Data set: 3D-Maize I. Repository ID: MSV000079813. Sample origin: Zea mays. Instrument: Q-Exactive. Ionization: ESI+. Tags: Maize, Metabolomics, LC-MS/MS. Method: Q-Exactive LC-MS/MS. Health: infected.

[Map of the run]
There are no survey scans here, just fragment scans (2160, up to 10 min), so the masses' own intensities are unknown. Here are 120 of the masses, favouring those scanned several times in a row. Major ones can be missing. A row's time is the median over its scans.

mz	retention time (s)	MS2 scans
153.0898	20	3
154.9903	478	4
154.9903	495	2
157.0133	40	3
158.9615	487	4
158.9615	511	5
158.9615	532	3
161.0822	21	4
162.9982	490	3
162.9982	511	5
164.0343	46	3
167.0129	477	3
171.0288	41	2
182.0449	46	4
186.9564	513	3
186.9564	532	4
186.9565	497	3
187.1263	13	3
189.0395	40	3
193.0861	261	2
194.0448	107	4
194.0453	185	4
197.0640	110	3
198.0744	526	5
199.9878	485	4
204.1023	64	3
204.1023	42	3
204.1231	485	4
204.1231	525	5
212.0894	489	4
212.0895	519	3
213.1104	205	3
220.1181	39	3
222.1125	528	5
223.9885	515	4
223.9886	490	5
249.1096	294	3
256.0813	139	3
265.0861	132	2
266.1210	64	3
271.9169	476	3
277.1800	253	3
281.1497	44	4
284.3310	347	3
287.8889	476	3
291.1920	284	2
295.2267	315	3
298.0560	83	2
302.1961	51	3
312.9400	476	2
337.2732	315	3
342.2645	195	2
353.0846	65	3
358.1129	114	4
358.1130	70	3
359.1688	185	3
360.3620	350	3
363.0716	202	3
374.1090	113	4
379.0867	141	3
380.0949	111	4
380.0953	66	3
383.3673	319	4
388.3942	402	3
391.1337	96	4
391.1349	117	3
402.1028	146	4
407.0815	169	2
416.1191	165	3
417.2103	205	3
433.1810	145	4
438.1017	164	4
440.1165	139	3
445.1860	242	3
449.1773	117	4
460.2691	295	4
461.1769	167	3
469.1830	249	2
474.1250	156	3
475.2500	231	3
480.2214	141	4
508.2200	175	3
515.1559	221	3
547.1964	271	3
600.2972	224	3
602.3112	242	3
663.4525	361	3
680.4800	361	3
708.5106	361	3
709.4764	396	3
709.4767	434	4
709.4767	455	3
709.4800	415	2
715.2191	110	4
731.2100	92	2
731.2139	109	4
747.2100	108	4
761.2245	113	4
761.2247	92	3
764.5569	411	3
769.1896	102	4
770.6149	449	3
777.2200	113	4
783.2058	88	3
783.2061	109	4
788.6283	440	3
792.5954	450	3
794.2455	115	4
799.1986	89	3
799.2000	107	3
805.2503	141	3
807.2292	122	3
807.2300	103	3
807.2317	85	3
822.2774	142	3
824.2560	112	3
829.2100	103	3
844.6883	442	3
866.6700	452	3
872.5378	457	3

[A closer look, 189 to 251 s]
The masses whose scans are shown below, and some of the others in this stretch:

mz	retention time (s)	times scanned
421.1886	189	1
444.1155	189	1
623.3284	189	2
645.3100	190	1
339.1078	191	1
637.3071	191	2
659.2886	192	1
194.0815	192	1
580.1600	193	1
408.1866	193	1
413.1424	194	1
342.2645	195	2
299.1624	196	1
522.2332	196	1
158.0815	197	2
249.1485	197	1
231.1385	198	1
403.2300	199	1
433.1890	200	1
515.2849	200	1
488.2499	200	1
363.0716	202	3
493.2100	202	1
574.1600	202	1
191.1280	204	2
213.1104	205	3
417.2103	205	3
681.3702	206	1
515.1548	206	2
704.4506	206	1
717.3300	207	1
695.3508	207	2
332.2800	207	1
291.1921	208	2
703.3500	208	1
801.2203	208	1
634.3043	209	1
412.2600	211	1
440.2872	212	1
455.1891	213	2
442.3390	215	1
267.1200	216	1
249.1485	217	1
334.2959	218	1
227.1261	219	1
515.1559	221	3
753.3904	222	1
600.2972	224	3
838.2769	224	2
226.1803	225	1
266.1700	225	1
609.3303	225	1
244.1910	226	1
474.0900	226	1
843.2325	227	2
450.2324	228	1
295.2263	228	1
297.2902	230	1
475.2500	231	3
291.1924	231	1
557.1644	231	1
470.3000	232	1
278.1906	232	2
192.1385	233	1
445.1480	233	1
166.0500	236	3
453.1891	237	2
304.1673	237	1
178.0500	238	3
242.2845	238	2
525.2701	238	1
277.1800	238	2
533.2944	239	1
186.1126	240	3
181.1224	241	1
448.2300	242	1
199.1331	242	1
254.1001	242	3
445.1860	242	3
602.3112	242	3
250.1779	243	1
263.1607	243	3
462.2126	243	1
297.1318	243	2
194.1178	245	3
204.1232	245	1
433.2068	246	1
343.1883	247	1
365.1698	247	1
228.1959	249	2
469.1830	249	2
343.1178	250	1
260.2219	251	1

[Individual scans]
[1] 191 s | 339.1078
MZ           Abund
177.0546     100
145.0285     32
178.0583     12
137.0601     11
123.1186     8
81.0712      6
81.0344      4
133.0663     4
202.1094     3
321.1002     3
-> [M+H-H2O]+ of C16H20O9; a weak lead is HY-N2723, COc1cc(C=CC(=O)OCC2OC(O)C(O)C(O)C2O)ccc1O or something close to it.
Candidates for C16H20O9 [M+H-H2O]+, with the chance of each: 0.19 HY-N2723, COc1cc(C=CC(=O)OCC2OC(O)C(O)C(O)C2O)ccc1O | 0.14 Feruloyl Hexoside, COc1cc(C=CC(=O)OC2OC(CO)C(O)C(O)C2O)ccc1O | 0.67 something else
Annotated peaks: 177.0546 C10H9O3+ | 145.0285 C9H5O2+ | 137.0601 C8H9O2+ | 81.0712 C6H9+

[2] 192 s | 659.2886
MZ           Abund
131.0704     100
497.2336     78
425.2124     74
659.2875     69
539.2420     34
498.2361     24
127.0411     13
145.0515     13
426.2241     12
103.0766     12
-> Low-mass fragments fit 103.0766 C5H11O2+.

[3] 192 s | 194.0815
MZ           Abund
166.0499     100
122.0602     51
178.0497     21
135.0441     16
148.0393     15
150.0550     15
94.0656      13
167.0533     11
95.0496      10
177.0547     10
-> C10H12NO3+; most likely C10H11NO3 as [M+H]+. No structure assigned. Class: Benzene and substituted derivatives.
Annotated peaks: 178.0497 C9H8NO3+ loss of CH4 | 177.0547 C10H9O3+ loss of NH3 | 166.0499 C8H8NO3+ loss of C2H4 | 150.0550 C8H8NO2+ loss of C2H4O | 148.0393 C8H6NO2+ loss of C2H6O | 135.0441 C8H7O2+ loss of C2H5NO | 122.0602 C7H8NO+ loss of C3H4O2 | 95.0496 C6H7O+ loss of C4H5NO2 | 94.0656 C6H8N+

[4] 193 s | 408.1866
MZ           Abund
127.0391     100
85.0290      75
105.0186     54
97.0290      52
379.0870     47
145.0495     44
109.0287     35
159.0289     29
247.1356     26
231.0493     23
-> C17H30NO10+; most likely C17H26O10 as [M+NH4]+. No structure assigned. A better scan would help confirm this.
Annotated peaks: 231.0493 C9H11O7+ | 159.0289 C6H7O5+ | 145.0495 C6H9O4+ | 127.0391 C6H7O3+ | 109.0287 C6H5O2+ | 105.0186 C3H5O4+ | 97.0290 C5H5O2+ | 85.0290 C4H5O2+

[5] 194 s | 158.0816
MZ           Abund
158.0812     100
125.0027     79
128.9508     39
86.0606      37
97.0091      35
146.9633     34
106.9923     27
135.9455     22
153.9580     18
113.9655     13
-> Composition C7H12NO3+; not identified further. This ion alone may not settle the call. Much of the strong signal is not assigned to this ion.

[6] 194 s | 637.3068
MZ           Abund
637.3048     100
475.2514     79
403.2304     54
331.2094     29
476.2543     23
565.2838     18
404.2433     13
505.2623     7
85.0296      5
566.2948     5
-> Low-mass fragments fit 85.0296 C4H5O2+.

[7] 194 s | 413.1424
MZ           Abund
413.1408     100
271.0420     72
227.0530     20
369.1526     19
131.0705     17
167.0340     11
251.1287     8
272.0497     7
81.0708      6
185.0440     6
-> Elutes with scan 4, and the two masses fit one molecule, C17H26O10, as [M+NH4]+ there and [M+Na]+ here. That would make the ion C17H26NaO10+.
Annotated peaks: 413.1408 C17H26NaO10+ (precursor) | 369.1526 C16H26NaO8+ loss of CO2 | 271.0420 C9H12NaO8+ | 251.1287 C14H19O4+ | 227.0530 C8H12NaO6+ | 185.0440 C8H9O5+ | 167.0340 C8H7O4+ | 131.0705 C6H11O3+ | 81.0708 C6H9+

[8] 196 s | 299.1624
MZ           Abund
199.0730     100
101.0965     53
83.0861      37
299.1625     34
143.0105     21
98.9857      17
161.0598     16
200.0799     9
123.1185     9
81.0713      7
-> [M+H]+ of C12H27O6P, probably Bis(2-butoxyethyl) hydrogen phosphate, CCCCOCCOP(=O)(O)OCCOCCCC. Class: Organic phosphoric acids and derivatives.
Candidates for C12H27O6P [M+H]+, with the chance of each: 0.76 Bis(2-butoxyethyl) hydrogen phosphate, CCCCOCCOP(=O)(O)OCCOCCCC | 0.24 something else
Annotated peaks: 299.1625 C12H28O6P+ (precursor) | 199.0730 C6H16O5P+ (*OP(=O)(O)OCCOCCCC) | 143.0105 C2H8O5P+ | 101.0965 C6H13O+ (*CCOCCCC) | 83.0861 C6H11+

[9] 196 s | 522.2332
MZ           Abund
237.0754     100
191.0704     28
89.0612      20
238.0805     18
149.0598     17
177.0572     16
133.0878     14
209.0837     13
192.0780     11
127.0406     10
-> C26H36NO10+; most likely C26H32O10 as [M+NH4]+. No structure assigned. A better scan would help confirm this.
Annotated peaks: 237.0754 C12H13O5+ | 209.0837 C14H11NO+• | 192.0780 C11H12O3+• | 191.0704 C11H11O3+ | 177.0572 C13H7N+• | 149.0598 C9H9O2+

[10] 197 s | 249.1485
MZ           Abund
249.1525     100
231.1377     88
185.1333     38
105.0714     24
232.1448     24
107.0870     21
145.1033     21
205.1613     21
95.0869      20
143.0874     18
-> Level 3: C15H20O3 | [M+H]+ | parthenolide or isomer | C=C1C(=O)OC2C1CCC(C)=CCCC1(C)OC21. Compound class: Lipids and lipid-like molecules > Prenol lipids.
Annotated peaks: 231.1377 C15H19O2+ loss of H2O | 185.1333 C14H17+ loss of CH2O2 + H2O | 95.0869 C7H11+

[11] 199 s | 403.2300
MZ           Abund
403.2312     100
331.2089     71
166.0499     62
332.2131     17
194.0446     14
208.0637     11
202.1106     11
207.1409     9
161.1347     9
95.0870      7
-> Unassigned.

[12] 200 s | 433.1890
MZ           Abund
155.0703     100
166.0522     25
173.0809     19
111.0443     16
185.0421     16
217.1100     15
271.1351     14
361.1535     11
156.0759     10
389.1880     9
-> Unassigned.

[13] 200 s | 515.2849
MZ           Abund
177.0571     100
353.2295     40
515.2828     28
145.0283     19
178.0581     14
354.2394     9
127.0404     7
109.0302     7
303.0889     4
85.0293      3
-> C24H44NaO10+; most likely C24H44O10 as [M+Na]+. No structure assigned. Much of the strong signal is not assigned to this ion.

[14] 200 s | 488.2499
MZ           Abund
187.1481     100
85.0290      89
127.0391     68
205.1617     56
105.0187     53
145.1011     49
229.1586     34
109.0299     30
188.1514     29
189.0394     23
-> C23H38NO10+; most likely C23H34O10 as [M+NH4]+. No structure assigned.
Annotated peaks: 229.1586 C16H21O+ | 189.0394 C7H9O6+ | 187.1481 C14H19+ | 145.1011 C11H13+ | 127.0391 C6H7O3+ | 105.0187 C3H5O4+ | 85.0290 C4H5O2+

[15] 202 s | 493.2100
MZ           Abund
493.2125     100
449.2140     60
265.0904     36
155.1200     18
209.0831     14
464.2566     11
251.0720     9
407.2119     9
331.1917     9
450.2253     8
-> Mass differences fit C3H2O3 to 407.2119.

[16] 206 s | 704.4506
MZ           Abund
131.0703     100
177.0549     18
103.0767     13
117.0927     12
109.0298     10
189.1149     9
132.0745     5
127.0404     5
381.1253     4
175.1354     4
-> Low-mass fragments fit 109.0298 C6H5O2+, 103.0767 C5H11O2+. Tentative formulas, best first: C36H67NO10P+ 0.22.

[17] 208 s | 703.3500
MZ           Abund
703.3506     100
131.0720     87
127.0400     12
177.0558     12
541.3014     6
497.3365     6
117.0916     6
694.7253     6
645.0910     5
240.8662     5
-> Low-mass fragments fit 127.0400 C6H7O3+.

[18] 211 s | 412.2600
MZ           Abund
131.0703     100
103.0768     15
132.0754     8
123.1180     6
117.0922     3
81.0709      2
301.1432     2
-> Low-mass fragments fit 123.1180 C9H15+, 103.0768 C5H11O2+.

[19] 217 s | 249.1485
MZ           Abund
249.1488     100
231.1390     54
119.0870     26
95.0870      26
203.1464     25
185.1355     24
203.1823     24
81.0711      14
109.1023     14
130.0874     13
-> Composition C15H21O3+; not identified further.
Candidates for C15H20O3 [M+H]+, with the chance of each: 0.10 parthenolide, C=C1C(=O)OC2C1CCC(C)=CCCC1(C)OC21 | 0.07 Damsin, C=C1C(=O)OC2C1CCC(C)C1CCC(=O)C12C | 0.83 something else
Annotated peaks: 249.1488 C15H21O3+ (precursor) | 231.1390 C15H19O2+ loss of H2O | 119.0870 C9H11+ | 109.1023 C8H13+ | 81.0711 C6H9+

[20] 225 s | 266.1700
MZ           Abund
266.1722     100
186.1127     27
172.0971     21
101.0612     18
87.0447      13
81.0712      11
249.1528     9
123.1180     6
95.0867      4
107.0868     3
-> Low-mass fragments fit 123.1180 C9H15+, 107.0868 C8H11+, 95.0867 C7H11+, 87.0447 C4H7O2+, 81.0712 C6H9+.

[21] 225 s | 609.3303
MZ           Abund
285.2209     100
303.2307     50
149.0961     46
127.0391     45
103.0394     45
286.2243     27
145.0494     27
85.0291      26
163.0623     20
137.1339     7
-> Composition C32H49O11+; not identified further.
Annotated peaks: 285.2209 C20H29O+ | 149.0961 C10H13O+ | 145.0494 C6H9O4+ | 137.1339 C10H17+ | 127.0391 C6H7O3+ | 103.0394 C4H7O3+ | 85.0291 C4H5O2+

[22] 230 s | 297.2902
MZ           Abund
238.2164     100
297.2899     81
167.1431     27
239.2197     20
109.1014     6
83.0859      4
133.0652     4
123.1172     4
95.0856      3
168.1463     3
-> Composition C18H37N2O+; not identified further.
Annotated peaks: 297.2899 C18H37N2O+ (precursor) | 238.2164 C15H28NO+ loss of C3H9N | 167.1431 C11H19O+ | 109.1014 C8H13+ | 83.0859 C6H11+

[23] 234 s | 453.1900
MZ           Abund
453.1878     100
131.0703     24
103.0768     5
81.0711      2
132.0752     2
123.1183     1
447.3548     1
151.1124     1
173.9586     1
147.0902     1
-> Tentative composition C24H30NaO7+. This ion alone may not settle the call.
Annotated peaks: 453.1878 C24H30NaO7+ (precursor) | 151.1124 C10H15O+ | 131.0703 C6H11O3+ | 123.1183 C9H15+ | 81.0711 C6H9+

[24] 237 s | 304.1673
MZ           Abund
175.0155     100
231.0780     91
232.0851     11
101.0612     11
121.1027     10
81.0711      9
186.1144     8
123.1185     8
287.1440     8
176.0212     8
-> C14H27NO4P+; most likely C14H23O4P as [M+NH4]+. No structure assigned.
Candidates for C14H23O4P [M+NH4]+, with the chance of each: 0.10 dibutyl phenyl phosphate, CCCCOP(=O)(OCCCC)Oc1ccccc1 | 0.09 (2,4-ditert-butylphenyl) dihydrogen phosphate, CC(C)(C)c1ccc(OP(=O)(O)O)c(C(C)(C)C)c1 | 0.05 (3,5-ditert-butylphenyl) dihydrogen phosphate, CC(C)(C)c1cc(OP(=O)(O)O)cc(C(C)(C)C)c1 | 0.76 something else
Annotated peaks: 231.0780 C10H16O4P+ loss of C4H11N | 175.0155 C6H8O4P+ | 121.1027 C9H13+ | 81.0711 C6H9+

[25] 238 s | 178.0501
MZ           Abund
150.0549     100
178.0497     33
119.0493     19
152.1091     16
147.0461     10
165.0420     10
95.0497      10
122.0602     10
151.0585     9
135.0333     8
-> C9H8NO3+; most likely C9H7NO3 as [M+H]+. No structure assigned.
Candidates for C9H7NO3 [M+H]+, with the chance of each: 0.18 5-Methoxyisatin, COc1ccc2c(c1)C(=O)C(=O)N2 | 0.82 something else
Annotated peaks: 178.0497 C9H8NO3+ (precursor) | 165.0420 C8H7NO3+• | 150.0549 C8H8NO2+ loss of CO | 122.0602 C7H8NO+ loss of C2O2 | 119.0493 C8H7O+ loss of CHNO2 | 95.0497 C6H7O+ loss of C3HNO2

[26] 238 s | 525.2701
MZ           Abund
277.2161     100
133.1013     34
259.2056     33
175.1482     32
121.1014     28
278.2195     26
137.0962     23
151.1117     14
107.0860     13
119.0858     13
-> Composition C27H41O10+; not identified further.
Annotated peaks: 277.2161 C18H29O2+ | 259.2056 C18H27O+ | 175.1482 C13H19+ | 151.1117 C10H15O+ | 137.0962 C9H13O+ | 133.1013 C10H13+ | 121.1014 C9H13+ | 119.0858 C9H11+ | 107.0860 C8H11+

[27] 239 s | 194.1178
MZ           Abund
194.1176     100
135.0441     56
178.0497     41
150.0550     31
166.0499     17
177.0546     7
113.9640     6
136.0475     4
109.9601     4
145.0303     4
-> C11H16NO2+; most likely C11H15NO2 as [M+H]+. No structure assigned.
Annotated peaks: 194.1176 C11H16NO2+ (precursor) | 150.0550 C8H8NO2+ loss of C3H8 | 135.0441 C8H7O2+ loss of C3H9N

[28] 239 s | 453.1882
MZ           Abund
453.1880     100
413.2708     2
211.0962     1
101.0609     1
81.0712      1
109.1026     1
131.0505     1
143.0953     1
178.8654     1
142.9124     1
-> Tentative composition C24H30NaO7+. This ion alone may not settle the call.
Annotated peaks: 453.1880 C24H30NaO7+ (precursor) | 131.0505 C9H7O+ | 109.1026 C8H13+ | 101.0609 C5H9O2+ | 81.0712 C6H9+

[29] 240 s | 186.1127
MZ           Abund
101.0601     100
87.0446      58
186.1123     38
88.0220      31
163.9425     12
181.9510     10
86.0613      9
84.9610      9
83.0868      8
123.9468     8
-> Tentative composition C9H16NO3+.
Annotated peaks: 186.1123 C9H16NO3+ (precursor) | 101.0601 C5H9O2+ loss of C4H7NO | 87.0446 C4H7O2+ loss of C5H9NO | 86.0613 C4H8NO+ | 83.0868 C6H11+

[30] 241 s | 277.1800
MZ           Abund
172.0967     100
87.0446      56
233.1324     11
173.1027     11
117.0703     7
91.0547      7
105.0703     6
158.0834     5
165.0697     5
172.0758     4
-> Tentative composition C17H25O3+. This spectrum alone may not be enough to confirm it. Much of the strong signal is not assigned to this ion.

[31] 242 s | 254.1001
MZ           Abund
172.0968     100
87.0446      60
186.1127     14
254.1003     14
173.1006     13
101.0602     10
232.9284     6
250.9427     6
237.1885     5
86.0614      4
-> [M+Na]+ of C10H17NO5; best candidate, uncertain: 2-[acetyl(2-acetyloxyethyl)amino]ethyl acetate, CC(=O)OCCN(CCOC(C)=O)C(C)=O. Class: Carboxylic acids and derivatives.
Candidates for C10H17NO5 [M+Na]+, with the chance of each: 0.63 2-[acetyl(2-acetyloxyethyl)amino]ethyl acetate, CC(=O)OCCN(CCOC(C)=O)C(C)=O | 0.37 something else
Annotated peaks: 254.1003 C10H17NNaO5+ (precursor) | 186.1127 C9H16NO3+ loss of CHNaO2 | 172.0968 C8H14NO3+ loss of C2H3NaO2 | 101.0602 C5H9O2+ | 87.0446 C4H7O2+

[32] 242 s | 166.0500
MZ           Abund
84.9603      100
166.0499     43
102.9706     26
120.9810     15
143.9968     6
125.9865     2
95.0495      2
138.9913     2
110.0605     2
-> Likely calcium adduct ion: CaC2H12N3O3+.

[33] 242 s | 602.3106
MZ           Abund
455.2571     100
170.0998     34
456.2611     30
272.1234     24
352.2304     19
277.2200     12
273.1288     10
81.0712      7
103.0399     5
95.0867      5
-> Low-mass fragments fit 103.0399 C4H7O3+, 81.0712 C6H9+.

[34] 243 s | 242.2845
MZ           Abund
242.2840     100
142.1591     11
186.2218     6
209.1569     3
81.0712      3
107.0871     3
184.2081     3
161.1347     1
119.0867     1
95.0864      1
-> [M]+ of C16H36N, probably Tetrabutylammonium, CCCC[N+](CCCC)(CCCC)CCCC. Class: Organonitrogen compounds.
Candidates for C16H36N [M]+, with the chance of each: 0.79 Tetrabutylammonium, CCCC[N+](CCCC)(CCCC)CCCC | 0.21 something else
Annotated peaks: 242.2840 C16H36N+ (precursor) | 186.2218 C12H28N+ loss of C4H8 | 142.1591 C9H20N+

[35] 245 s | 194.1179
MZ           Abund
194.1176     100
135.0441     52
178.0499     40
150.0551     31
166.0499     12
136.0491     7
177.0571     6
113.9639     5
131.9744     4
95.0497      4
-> C11H16NO2+; most likely C11H15NO2 as [M+H]+. No structure assigned.
Annotated peaks: 194.1176 C11H16NO2+ (precursor) | 150.0551 C8H8NO2+ loss of C3H8 | 135.0441 C8H7O2+ loss of C3H9N | 95.0497 C6H7O+ loss of C5H9NO

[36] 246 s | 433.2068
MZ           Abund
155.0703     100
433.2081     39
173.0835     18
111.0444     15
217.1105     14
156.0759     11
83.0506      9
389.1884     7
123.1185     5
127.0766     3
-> Tentative composition C20H33O10+. This ion alone may not settle the call.
Annotated peaks: 433.2081 C20H33O10+ (precursor) | 155.0703 C8H11O3+ | 111.0444 C6H7O2+

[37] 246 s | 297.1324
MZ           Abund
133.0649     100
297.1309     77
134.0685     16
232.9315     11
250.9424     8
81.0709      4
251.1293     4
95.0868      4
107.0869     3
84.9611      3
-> Tentative formulas, best first: C15H21O6+ 0.84. Top candidate: [M+H]+ of C15H20O6. Under C15H21O6+: fragments: 251.1293 C14H19O4+, 133.0649 C9H9O+, 95.0868 C7H11+, 81.0709 C6H9+.

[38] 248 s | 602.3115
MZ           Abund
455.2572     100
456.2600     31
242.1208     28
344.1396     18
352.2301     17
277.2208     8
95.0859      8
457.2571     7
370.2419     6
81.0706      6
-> Low-mass fragments fit 95.0859 C7H11+, 81.0706 C6H9+.

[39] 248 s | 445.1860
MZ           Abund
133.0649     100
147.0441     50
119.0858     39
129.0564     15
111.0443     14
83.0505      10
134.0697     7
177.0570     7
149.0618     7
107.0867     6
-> Composition C24H29O8+; not identified further. A better scan would help confirm this.
Annotated peaks: 147.0441 C9H7O2+ | 133.0649 C9H9O+ | 119.0858 C9H11+ | 111.0443 C6H7O2+ | 107.0867 C8H11+

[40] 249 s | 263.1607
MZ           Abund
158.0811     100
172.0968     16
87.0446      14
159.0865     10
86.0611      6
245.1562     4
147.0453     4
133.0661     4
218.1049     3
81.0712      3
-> Tentative composition C11H23N2O5+. A better scan would help confirm this.
Annotated peaks: 172.0968 C8H14NO3+ loss of C3H9NO2 | 158.0811 C7H12NO3+ | 87.0446 C4H7O2+ | 86.0611 C4H8NO+

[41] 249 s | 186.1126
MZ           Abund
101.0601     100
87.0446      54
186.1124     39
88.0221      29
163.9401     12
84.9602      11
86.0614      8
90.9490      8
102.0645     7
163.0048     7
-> Tentative composition C9H16NO3+.
Annotated peaks: 186.1124 C9H16NO3+ (precursor) | 101.0601 C5H9O2+ loss of C4H7NO | 87.0446 C4H7O2+ loss of C5H9NO | 86.0614 C4H8NO+

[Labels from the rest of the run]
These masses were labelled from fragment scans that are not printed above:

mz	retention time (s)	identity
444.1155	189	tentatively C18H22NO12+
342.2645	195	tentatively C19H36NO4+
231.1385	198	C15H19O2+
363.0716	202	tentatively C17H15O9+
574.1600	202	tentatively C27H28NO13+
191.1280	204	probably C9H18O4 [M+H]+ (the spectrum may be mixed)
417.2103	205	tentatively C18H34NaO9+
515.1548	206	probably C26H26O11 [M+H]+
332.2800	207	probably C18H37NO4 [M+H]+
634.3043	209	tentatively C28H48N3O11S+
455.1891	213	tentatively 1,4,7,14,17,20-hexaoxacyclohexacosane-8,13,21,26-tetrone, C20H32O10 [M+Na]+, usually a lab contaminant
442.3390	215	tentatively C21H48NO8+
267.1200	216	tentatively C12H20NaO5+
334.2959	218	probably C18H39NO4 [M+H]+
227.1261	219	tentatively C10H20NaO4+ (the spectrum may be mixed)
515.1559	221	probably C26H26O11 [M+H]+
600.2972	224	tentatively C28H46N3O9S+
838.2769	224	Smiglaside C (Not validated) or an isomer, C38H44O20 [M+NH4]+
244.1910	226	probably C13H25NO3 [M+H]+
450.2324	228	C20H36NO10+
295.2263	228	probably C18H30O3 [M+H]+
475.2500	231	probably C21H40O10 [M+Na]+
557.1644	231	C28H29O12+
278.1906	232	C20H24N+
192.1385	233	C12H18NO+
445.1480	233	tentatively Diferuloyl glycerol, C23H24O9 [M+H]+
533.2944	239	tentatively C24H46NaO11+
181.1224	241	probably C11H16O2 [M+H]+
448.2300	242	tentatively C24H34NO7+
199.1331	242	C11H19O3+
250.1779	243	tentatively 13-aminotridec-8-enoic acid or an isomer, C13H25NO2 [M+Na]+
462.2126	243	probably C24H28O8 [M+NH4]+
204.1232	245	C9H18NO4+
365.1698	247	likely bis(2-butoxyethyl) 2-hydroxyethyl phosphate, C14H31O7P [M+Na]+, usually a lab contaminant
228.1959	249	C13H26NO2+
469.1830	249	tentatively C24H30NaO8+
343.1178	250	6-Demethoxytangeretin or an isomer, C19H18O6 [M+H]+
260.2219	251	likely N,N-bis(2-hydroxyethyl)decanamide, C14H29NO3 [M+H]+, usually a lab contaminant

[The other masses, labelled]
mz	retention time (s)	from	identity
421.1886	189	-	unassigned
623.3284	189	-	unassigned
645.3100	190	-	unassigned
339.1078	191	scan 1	tentatively HY-N2723 or an isomer, C16H20O9 [M+H-H2O]+
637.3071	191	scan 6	unassigned
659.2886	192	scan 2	unassigned
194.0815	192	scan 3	probably C10H11NO3 [M+H]+
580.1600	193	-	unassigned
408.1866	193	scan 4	probably C17H26O10 [M+NH4]+
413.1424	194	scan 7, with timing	probably [M+Na]+ of the molecule that gives 408.1866 (C17H26O10)
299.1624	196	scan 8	likely Bis(2-butoxyethyl) hydrogen phosphate, C12H27O6P [M+H]+, usually a lab contaminant
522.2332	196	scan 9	probably C26H32O10 [M+NH4]+
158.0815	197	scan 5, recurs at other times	probably C7H12NO3+ (the spectrum may be mixed) (perhaps background, or a peak's tail)
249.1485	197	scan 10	tentatively parthenolide or an isomer, C15H20O3 [M+H]+
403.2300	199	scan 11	unassigned
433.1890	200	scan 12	unassigned
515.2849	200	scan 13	probably C24H44O10 [M+Na]+ (the spectrum may be mixed)
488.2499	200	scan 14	probably C23H34O10 [M+NH4]+
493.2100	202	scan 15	unassigned
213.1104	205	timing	probably [M+Na]+ of the molecule that gives 191.1280 (C9H18O4)
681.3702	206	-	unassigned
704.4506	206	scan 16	unassigned
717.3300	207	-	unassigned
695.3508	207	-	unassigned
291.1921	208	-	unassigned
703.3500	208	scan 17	unassigned
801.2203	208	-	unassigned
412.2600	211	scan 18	unassigned
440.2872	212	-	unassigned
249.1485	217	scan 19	C15H21O3+
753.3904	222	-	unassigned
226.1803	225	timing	probably [M+H-H2O]+ of the molecule that gives 244.1910 (C13H25NO3)
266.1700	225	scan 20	unassigned
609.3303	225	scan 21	C32H49O11+
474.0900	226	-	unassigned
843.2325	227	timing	probably [M+Na]+ of the molecule that gives 838.2769 (Smiglaside C (Not validated) or an isomer)
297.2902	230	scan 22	C18H37N2O+
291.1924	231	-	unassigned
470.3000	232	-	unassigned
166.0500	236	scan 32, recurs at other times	probably a calcium adduct ion (perhaps background, or a peak's tail)
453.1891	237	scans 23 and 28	tentatively C24H30NaO7+
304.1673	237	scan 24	probably C14H23O4P [M+NH4]+
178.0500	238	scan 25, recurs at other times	probably C9H7NO3 [M+H]+ (perhaps background, or a peak's tail)
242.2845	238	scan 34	likely Tetrabutylammonium, C16H36N [M]+, usually a lab contaminant
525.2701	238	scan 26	C27H41O10+
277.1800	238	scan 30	tentatively C17H25O3+ (the spectrum may be mixed)
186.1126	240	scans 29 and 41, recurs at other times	tentatively C9H16NO3+ (perhaps background, or a peak's tail)
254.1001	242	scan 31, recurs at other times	tentatively 2-[acetyl(2-acetyloxyethyl)amino]ethyl acetate, C10H17NO5 [M+Na]+, usually a lab contaminant (perhaps background, or a peak's tail)
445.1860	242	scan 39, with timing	probably [M+H]+ of the molecule that gives 462.2126 (C24H28O8)
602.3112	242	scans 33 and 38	unassigned
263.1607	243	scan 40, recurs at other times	tentatively C11H23N2O5+ (perhaps background, or a peak's tail)
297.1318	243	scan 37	unassigned
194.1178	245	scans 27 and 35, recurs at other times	probably C11H15NO2 [M+H]+ (perhaps background, or a peak's tail)
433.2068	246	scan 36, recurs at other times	tentatively C20H33O10+ (perhaps background, or a peak's tail)
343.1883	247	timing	probably [M+H]+ of the molecule that gives 365.1698 (likely bis(2-butoxyethyl) 2-hydroxyethyl phosphate), usually a lab contaminant

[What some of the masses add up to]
- At 193 s, 2 masses probably come from one molecule, C17H26O10: 408.1866 [M+NH4]+ and 413.1424 [M+Na]+.
- At 204 s, 2 masses probably come from one molecule, C9H18O4: 191.1280 [M+H]+ and 213.1104 [M+Na]+.
- At 224 s, 2 masses probably come from one molecule, Smiglaside C (Not validated) or an isomer (C38H44O20): 838.2769 [M+NH4]+ and 843.2325 [M+Na]+.
- At 226 s, 2 masses probably come from one molecule, C13H25NO3: 244.1910 [M+H]+ and 226.1803 [M+H-H2O]+.
- At 243 s, 2 masses probably come from one molecule, C24H28O8: 462.2126 [M+NH4]+ and 445.1860 [M+H]+.
- At 247 s, 2 masses probably come from one molecule, likely bis(2-butoxyethyl) 2-hydroxyethyl phosphate (C14H31O7P), usually a lab contaminant: 365.1698 [M+Na]+ and 343.1883 [M+H]+.